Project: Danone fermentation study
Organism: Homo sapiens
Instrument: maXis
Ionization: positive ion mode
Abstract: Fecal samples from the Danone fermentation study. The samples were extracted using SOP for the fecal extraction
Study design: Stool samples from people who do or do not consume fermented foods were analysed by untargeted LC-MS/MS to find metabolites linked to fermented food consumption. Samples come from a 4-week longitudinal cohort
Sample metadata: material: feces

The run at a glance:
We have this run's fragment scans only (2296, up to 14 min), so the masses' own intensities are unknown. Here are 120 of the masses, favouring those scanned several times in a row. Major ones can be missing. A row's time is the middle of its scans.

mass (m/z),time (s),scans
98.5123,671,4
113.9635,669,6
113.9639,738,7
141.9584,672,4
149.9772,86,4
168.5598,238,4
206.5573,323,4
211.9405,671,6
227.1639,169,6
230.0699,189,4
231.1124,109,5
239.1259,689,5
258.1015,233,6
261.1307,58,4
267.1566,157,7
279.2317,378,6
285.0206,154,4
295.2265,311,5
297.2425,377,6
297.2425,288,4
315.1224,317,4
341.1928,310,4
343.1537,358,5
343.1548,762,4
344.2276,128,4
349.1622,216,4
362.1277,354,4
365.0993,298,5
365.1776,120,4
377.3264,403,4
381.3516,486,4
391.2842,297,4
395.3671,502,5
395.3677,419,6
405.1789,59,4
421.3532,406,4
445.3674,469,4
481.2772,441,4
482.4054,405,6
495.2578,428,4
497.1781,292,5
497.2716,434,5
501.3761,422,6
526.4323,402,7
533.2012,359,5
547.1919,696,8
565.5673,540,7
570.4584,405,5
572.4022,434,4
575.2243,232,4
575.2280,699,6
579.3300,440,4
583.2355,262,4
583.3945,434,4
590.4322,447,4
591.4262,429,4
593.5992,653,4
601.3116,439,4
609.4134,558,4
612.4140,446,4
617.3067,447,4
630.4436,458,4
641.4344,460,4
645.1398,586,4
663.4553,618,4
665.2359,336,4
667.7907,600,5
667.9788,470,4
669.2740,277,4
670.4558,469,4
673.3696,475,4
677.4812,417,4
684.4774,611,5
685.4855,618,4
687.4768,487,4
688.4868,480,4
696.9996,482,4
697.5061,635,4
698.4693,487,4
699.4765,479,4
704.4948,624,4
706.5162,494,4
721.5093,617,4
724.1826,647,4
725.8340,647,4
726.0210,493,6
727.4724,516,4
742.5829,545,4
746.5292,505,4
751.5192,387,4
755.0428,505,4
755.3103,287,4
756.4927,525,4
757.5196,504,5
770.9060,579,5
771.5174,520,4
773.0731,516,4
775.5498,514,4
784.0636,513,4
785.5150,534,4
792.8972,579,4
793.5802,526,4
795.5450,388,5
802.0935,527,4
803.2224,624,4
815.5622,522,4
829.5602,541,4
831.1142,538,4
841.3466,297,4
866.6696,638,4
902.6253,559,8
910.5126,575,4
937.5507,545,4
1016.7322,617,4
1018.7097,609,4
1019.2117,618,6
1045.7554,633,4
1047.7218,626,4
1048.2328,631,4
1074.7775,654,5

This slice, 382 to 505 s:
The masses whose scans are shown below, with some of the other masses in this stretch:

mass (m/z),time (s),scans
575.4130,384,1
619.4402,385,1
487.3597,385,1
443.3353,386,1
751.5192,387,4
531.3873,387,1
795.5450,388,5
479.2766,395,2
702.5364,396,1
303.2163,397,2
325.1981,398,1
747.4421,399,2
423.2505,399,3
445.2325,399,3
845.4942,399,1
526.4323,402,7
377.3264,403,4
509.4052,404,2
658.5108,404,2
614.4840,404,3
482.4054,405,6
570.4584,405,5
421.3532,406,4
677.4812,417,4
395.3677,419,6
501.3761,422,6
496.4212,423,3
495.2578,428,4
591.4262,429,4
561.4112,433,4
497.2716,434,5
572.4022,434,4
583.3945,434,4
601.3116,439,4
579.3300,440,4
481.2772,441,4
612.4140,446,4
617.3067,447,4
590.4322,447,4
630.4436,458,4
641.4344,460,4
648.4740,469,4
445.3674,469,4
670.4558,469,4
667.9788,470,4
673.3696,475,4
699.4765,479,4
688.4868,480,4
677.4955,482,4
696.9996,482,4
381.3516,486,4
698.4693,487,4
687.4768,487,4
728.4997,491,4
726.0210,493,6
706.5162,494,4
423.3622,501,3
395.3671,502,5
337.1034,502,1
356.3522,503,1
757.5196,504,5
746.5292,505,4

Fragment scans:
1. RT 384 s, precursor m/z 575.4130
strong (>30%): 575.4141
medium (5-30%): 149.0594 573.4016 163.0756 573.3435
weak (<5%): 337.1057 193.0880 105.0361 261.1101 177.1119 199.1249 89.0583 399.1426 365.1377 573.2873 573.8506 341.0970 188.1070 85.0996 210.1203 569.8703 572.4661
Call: Best ion formula, uncertain: C29H60NaO9+. Another ion of the same compound would help confirm this.

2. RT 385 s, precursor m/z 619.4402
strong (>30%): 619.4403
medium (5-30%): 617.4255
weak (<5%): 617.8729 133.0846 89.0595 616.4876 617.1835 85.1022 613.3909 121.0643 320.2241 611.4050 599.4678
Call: Best ion formula, uncertain: C31H64NaO10+. Another ion of the same compound would help confirm this.

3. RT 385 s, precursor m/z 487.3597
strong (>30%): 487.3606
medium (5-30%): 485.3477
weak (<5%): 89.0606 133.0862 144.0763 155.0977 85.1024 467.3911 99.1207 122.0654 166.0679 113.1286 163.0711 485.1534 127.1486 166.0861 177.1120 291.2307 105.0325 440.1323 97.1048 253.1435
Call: Best ion formula, uncertain: C25H52NaO7+. Another ion of the same compound would help confirm this.

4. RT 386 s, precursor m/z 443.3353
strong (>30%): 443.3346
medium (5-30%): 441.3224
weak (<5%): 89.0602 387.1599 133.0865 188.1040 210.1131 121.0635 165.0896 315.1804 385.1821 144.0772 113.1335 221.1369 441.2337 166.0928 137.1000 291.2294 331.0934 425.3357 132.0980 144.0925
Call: Low-mass fragments fit 133.0865 C6H13O3+, 89.0602 C4H9O2+. Formula candidates: C25H47O6+ 0.23.

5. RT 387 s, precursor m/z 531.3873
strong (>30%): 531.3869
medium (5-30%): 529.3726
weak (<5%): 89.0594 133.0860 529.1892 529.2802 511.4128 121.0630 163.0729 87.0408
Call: Best ion formula, uncertain: C27H56NaO8+. Another ion of the same compound would help confirm this.

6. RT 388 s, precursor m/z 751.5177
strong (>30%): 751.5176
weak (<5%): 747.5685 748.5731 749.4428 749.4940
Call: Best ion formula, uncertain: C37H76NaO13+. Another ion of the same compound would help confirm this.

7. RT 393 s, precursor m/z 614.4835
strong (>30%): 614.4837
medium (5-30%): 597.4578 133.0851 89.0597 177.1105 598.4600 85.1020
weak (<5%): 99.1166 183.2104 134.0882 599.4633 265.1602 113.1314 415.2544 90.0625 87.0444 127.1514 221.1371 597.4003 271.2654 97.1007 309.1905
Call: [M+NH4]+ of C31H64O10; a weak lead is CCCCCCCCCCCCCOCCOCCOCCOCCOCCOCCOCCOCCOCCO or something close to it. Class: Organooxygen compounds.
Possible structures for C31H64O10 [M+NH4]+ (probability): 0.37 CCCCCCCCCCCCCOCCOCCOCCOCCOCCOCCOCCOCCOCCO; 0.06 CC(C)CCCCCCCCCCOCCOCCOCCOCCOCCOCCOCCOCCOCCO; 0.04 CCCCCCCCCCC(C)COCCOCCOCCOCCOCCOCCOCCOCCOCCO; 0.53 none of these
Peak formulas, by exact mass: 85.1020 = C6H13+; 87.0444 = C4H7O2+; 89.0597 = C4H9O2+; 97.1007 = C7H13+; 99.1166 = C7H15+; 113.1314 = C8H17+; 133.0851 = C6H13O3+; 183.2104 = C13H27+; 221.1371 = C10H21O5+; 309.1905 = C14H29O7+; 415.2544 = C18H39O10+; 597.4578 = C31H65O10+ (NH3 lost); 614.4837 = C31H68NO10+ precursor

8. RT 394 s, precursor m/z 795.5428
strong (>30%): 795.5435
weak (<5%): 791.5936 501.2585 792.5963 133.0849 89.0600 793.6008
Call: Best ion formula, uncertain: C39H80NaO14+. Another ion of the same compound would help confirm this.

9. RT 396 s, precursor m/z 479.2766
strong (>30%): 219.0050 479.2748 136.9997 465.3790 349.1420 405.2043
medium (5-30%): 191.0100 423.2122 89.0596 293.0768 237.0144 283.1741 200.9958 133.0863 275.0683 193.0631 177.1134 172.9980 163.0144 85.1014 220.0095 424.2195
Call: Neutral losses: C4H8 to 423.2122. Low-mass fragments fit 133.0863 C6H13O3+, 89.0596 C4H9O2+, 85.1014 C6H13+.

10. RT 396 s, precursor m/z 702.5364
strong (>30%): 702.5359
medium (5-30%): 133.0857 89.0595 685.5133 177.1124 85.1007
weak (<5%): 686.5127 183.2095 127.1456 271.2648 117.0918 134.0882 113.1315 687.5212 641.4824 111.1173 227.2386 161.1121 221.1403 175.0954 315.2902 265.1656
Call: [M+NH4]+ of C35H72O12; a weak lead is CCCCCCCCCCCCCOCCOCCOCCOCCOCCOCCOCCOCCOCCOCCOCCO or something close to it. Class: Organooxygen compounds.
Possible structures for C35H72O12 [M+NH4]+ (probability): 0.41 CCCCCCCCCCCCCOCCOCCOCCOCCOCCOCCOCCOCCOCCOCCOCCO; 0.07 CC(C)CCCCCCCCCCOCCOCCOCCOCCOCCOCCOCCOCCOCCOCCOCCO; 0.52 none of these
Peak formulas, by exact mass: 85.1007 = C6H13+; 89.0595 = C4H9O2+; 111.1173 = C8H15+; 113.1315 = C8H17+; 117.0918 = C6H13O2+; 133.0857 = C6H13O3+; 175.0954 = C8H15O4+; 177.1124 = C8H17O4+; 183.2095 = C13H27+; 265.1656 = C12H25O6+; 315.2902 = C19H39O3+; 641.4824 = C33H69O11+ (C2H7NO lost); 702.5359 = C35H76NO12+ precursor

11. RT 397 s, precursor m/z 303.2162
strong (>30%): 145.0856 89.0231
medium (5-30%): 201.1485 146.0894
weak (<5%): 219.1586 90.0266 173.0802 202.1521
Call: [M+H]+ of C16H30O5, probably dibutyl 2-butoxybutanedioate, CCCCOC(=O)CC(OCCCC)C(=O)OCCCC.
Possible structures for C16H30O5 [M+H]+ (probability): 0.72 dibutyl 2-butoxybutanedioate, CCCCOC(=O)CC(OCCCC)C(=O)OCCCC; 0.03 bis(2-methylpropyl) 2-(2-methylpropoxy)butanedioate, CC(C)COC(=O)CC(OCC(C)C)C(=O)OCC(C)C; 0.25 none of these
Peak formulas, by exact mass: 89.0231 = C3H5O3+; 145.0856 = C7H13O3+; 201.1485 = C11H21O3+

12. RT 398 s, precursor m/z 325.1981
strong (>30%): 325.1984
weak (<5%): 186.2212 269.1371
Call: Elutes with scan 11, and the two masses fit one molecule, C16H30O5, as [M+H]+ there and [M+Na]+ here. The ion is then C16H30NaO5+.

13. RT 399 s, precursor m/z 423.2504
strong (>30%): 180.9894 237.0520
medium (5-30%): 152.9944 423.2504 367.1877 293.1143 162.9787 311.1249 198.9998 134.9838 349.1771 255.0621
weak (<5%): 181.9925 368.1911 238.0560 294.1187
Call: [M+H]+ of C20H39O7P, probably dibutyl 2-dibutoxyphosphorylbutanedioate, CCCCOC(=O)CC(C(=O)OCCCC)P(=O)(OCCCC)OCCCC.
Possible structures for C20H39O7P [M+H]+ (probability): 0.76 dibutyl 2-dibutoxyphosphorylbutanedioate, CCCCOC(=O)CC(C(=O)OCCCC)P(=O)(OCCCC)OCCCC; 0.24 none of these
Peak formulas, by exact mass: 134.9838 = C3H4O4P+; 152.9944 = C3H6O5P+; 162.9787 = C4H4O5P+; 180.9894 = C4H6O6P+; 198.9998 = C4H8O7P+; 237.0520 = C8H14O6P+; 255.0621 = C8H16O7P+; 293.1143 = C12H22O6P+; 311.1249 = C12H24O7P+; 349.1771 = C16H30O6P+ (C4H10O lost); 367.1877 = C16H32O7P+ (C4H8 lost); 423.2504 = C20H40O7P+ precursor

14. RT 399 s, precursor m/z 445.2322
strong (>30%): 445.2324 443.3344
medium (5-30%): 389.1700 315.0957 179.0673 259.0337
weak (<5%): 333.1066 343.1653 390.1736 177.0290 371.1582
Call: Elutes with scan 13, and together they fit one molecule, C20H39O7P, as [M+H]+ there and [M+Na]+ here. So this ion is probably C20H39NaO7P+.

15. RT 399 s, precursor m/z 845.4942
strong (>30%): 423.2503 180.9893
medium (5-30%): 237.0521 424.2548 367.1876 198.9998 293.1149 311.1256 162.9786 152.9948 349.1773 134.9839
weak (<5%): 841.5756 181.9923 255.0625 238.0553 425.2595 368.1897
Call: Elutes with scan 13, and together they fit one molecule, C20H39O7P, as [M+H]+ there and [2M+H]+ here. So this ion is probably C40H79O14P2+.
Peak formulas, by exact mass: 134.9839 = C3H4O4P+; 152.9948 = C3H6O5P+; 162.9786 = C4H4O5P+; 180.9893 = C4H6O6P+; 198.9998 = C4H8O7P+; 237.0521 = C8H14O6P+; 255.0625 = C8H16O7P+; 293.1149 = C12H22O6P+; 367.1876 = C16H32O7P+

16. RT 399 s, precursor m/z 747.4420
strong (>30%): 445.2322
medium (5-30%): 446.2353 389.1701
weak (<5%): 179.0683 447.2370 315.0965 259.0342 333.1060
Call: Formula candidates: C40H63N2O11+ 0.09; C36H69NaO12P+ 0.08.

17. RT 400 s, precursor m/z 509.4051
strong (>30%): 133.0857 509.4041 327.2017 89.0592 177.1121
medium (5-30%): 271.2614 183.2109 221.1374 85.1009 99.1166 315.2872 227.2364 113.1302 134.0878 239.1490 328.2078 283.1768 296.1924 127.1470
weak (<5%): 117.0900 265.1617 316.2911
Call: Ion C27H57O8+, likely [M+H]+ of C27H56O8; structure open.
Possible structures for C27H56O8 [M+H]+ (probability): 0.27 CCCCCCCCCCCCCOCCOCCOCCOCCOCCOCCOCCO; 0.11 CC(C)CCCCCCCCCCOCCOCCOCCOCCOCCOCCOCCO; 0.62 none of these
Peak formulas, by exact mass: 85.1009 = C6H13+; 99.1166 = C7H15+; 117.0900 = C6H13O2+; 127.1470 = C9H19+; 183.2109 = C13H27+; 227.2364 = C15H31O+; 239.1490 = C10H23O6+; 271.2614 = C17H35O2+; 315.2872 = C19H39O3+; 327.2017 = C14H31O8+; 509.4041 = C27H57O8+ precursor

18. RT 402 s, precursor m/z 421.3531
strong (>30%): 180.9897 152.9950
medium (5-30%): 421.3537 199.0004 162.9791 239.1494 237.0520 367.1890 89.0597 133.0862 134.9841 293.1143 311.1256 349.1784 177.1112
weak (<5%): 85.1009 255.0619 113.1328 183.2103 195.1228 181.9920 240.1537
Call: Best ion formula, uncertain: C23H49O6+. Some main peaks are unassigned, so the spectrum may be mixed.

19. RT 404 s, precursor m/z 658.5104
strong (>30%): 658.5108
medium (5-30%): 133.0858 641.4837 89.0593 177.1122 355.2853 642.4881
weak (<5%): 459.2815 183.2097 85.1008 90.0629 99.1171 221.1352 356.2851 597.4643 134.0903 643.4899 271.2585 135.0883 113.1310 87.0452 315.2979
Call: [M+NH4]+ of C33H68O11; a weak lead is C13-Alcohol-10-ethoxylate, CCCCCCCCCCCCCOCCOCCOCCOCCOCCOCCOCCOCCOCCOCCO or something close to it. Class: Organooxygen compounds.
Possible structures for C33H68O11 [M+NH4]+ (probability): 0.40 C13-Alcohol-10-ethoxylate, CCCCCCCCCCCCCOCCOCCOCCOCCOCCOCCOCCOCCOCCOCCO; 0.07 CC(C)CCCCCCCCCCOCCOCCOCCOCCOCCOCCOCCOCCOCCOCCO; 0.53 none of these
Peak formulas, by exact mass: 85.1008 = C6H13+; 89.0593 = C4H9O2+; 99.1171 = C7H15+; 133.0858 = C6H13O3+; 177.1122 = C8H17O4+; 183.2097 = C13H27+; 355.2853 = C21H39O4+; 459.2815 = C20H43O11+; 641.4837 = C33H69O11+ (NH3 lost); 658.5108 = C33H72NO11+ precursor

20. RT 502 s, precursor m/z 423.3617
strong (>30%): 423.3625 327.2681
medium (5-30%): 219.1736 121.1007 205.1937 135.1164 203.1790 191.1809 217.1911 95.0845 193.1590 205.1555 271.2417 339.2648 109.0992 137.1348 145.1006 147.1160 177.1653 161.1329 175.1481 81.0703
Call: Ion C30H47O+, likely [M+H]+ of C30H46O; structure open.
Peak formulas, by exact mass: 81.0703 = C6H9+; 95.0845 = C7H11+; 121.1007 = C9H13+; 135.1164 = C10H15+; 145.1006 = C11H13+; 147.1160 = C11H15+; 161.1329 = C12H17+; 175.1481 = C13H19+; 193.1590 = C13H21O+; 203.1790 = C15H23+; 205.1937 = C15H25+; 219.1736 = C15H23O+; 271.2417 = C20H31+; 327.2681 = C23H35O+ (C7H12 lost); 423.3625 = C30H47O+ precursor

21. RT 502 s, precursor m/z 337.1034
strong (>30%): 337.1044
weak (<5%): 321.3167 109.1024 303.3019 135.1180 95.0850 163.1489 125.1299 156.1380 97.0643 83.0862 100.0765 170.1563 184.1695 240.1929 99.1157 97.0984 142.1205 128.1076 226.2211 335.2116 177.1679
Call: Best ion formula, uncertain: C18H18NaO5+. A better scan would help confirm this.

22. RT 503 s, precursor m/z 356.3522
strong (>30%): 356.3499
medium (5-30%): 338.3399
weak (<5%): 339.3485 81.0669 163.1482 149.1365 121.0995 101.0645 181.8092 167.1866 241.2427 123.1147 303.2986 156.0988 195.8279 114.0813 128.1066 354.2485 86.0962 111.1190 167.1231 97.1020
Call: Composition C22H46NO2+; not identified further.

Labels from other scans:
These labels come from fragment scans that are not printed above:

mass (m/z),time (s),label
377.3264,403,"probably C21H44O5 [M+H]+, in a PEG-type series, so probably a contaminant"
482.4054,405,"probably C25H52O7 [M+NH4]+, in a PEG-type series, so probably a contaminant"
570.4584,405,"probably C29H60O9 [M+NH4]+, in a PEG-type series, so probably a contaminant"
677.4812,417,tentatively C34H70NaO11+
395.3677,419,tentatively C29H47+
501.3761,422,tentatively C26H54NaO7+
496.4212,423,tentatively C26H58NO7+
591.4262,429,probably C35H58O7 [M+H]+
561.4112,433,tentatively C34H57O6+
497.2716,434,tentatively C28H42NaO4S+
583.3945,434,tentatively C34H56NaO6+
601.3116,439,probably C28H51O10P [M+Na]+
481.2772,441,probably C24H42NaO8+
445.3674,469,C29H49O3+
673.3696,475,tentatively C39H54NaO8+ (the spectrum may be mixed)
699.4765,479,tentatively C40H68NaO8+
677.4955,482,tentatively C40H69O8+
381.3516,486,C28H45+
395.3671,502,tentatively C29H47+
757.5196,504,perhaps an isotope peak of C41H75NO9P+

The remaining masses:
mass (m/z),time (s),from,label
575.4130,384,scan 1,"tentatively C29H60NaO9+, in a PEG-type series, so probably a contaminant"
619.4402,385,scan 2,"tentatively C31H64NaO10+, in a PEG-type series, so probably a contaminant"
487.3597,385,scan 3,"tentatively C25H52NaO7+, in a PEG-type series, so probably a contaminant"
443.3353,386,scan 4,unknown
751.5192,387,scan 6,"tentatively C37H76NaO13+, in a PEG-type series, so probably a contaminant"
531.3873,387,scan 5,"tentatively C27H56NaO8+, in a PEG-type series, so probably a contaminant"
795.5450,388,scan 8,"tentatively C39H80NaO14+, in a PEG-type series, so probably a contaminant"
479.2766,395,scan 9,unknown
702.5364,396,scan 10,"tentatively CCCCCCCCCCCCCOCCOCCOCCOCCOCCOCCOCCOCCOCCOCCOCCO or an isomer, C35H72O12 [M+NH4]+, usually a lab contaminant"
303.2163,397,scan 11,"likely dibutyl 2-butoxybutanedioate, C16H30O5 [M+H]+, usually a lab contaminant"
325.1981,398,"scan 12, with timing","probably [M+Na]+ of the molecule that gives 303.2163 (likely dibutyl 2-butoxybutanedioate), usually a lab contaminant"
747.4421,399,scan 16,unknown
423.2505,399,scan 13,"likely dibutyl 2-dibutoxyphosphorylbutanedioate, C20H39O7P [M+H]+, usually a lab contaminant"
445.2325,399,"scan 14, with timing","probably [M+Na]+ of the molecule that gives 423.2505 (likely dibutyl 2-dibutoxyphosphorylbutanedioate), usually a lab contaminant"
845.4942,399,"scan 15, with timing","probably [2M+H]+ of the molecule that gives 423.2505 (likely dibutyl 2-dibutoxyphosphorylbutanedioate), usually a lab contaminant"
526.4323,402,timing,"probably [M+NH4]+ of the molecule that gives 509.4052 (C27H56O8), in a PEG-type series, so probably a contaminant"
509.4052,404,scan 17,"probably C27H56O8 [M+H]+, in a PEG-type series, so probably a contaminant"
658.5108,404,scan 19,"tentatively C13-Alcohol-10-ethoxylate or an isomer, C33H68O11 [M+NH4]+, usually a lab contaminant"
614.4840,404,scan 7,"tentatively CCCCCCCCCCCCCOCCOCCOCCOCCOCCOCCOCCOCCOCCO or an isomer, C31H64O10 [M+NH4]+, usually a lab contaminant"
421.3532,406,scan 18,"tentatively C23H49O6+ (the spectrum may be mixed), in a PEG-type series, so probably a contaminant"
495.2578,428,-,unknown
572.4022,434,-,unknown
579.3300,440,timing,probably [M+H]+ of the molecule that gives 601.3116 (C28H51O10P)
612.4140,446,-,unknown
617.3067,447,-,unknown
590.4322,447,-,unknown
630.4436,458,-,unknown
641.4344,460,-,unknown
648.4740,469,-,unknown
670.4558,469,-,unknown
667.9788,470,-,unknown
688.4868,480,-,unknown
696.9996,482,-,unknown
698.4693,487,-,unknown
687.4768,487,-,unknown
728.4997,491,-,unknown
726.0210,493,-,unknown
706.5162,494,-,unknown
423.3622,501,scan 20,probably C30H46O [M+H]+
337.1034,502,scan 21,tentatively C18H18NaO5+
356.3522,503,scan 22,probably C22H46NO2+
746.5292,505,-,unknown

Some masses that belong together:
- At 397 s, 2 masses probably come from one molecule, likely dibutyl 2-butoxybutanedioate (C16H30O5), usually a lab contaminant: 303.2163 [M+H]+ and 325.1981 [M+Na]+.
- At 399 s, 3 masses probably come from one molecule, likely dibutyl 2-dibutoxyphosphorylbutanedioate (C20H39O7P), usually a lab contaminant: 423.2505 [M+H]+, 445.2325 [M+Na]+ and 845.4942 [2M+H]+.
- At 404 s, 2 masses probably come from one molecule, C27H56O8, in a PEG-type series, so probably a contaminant: 509.4052 [M+H]+ and 526.4323 [M+NH4]+.
- At 439 s, 2 masses probably come from one molecule, C28H51O10P: 601.3116 [M+Na]+ and 579.3300 [M+H]+.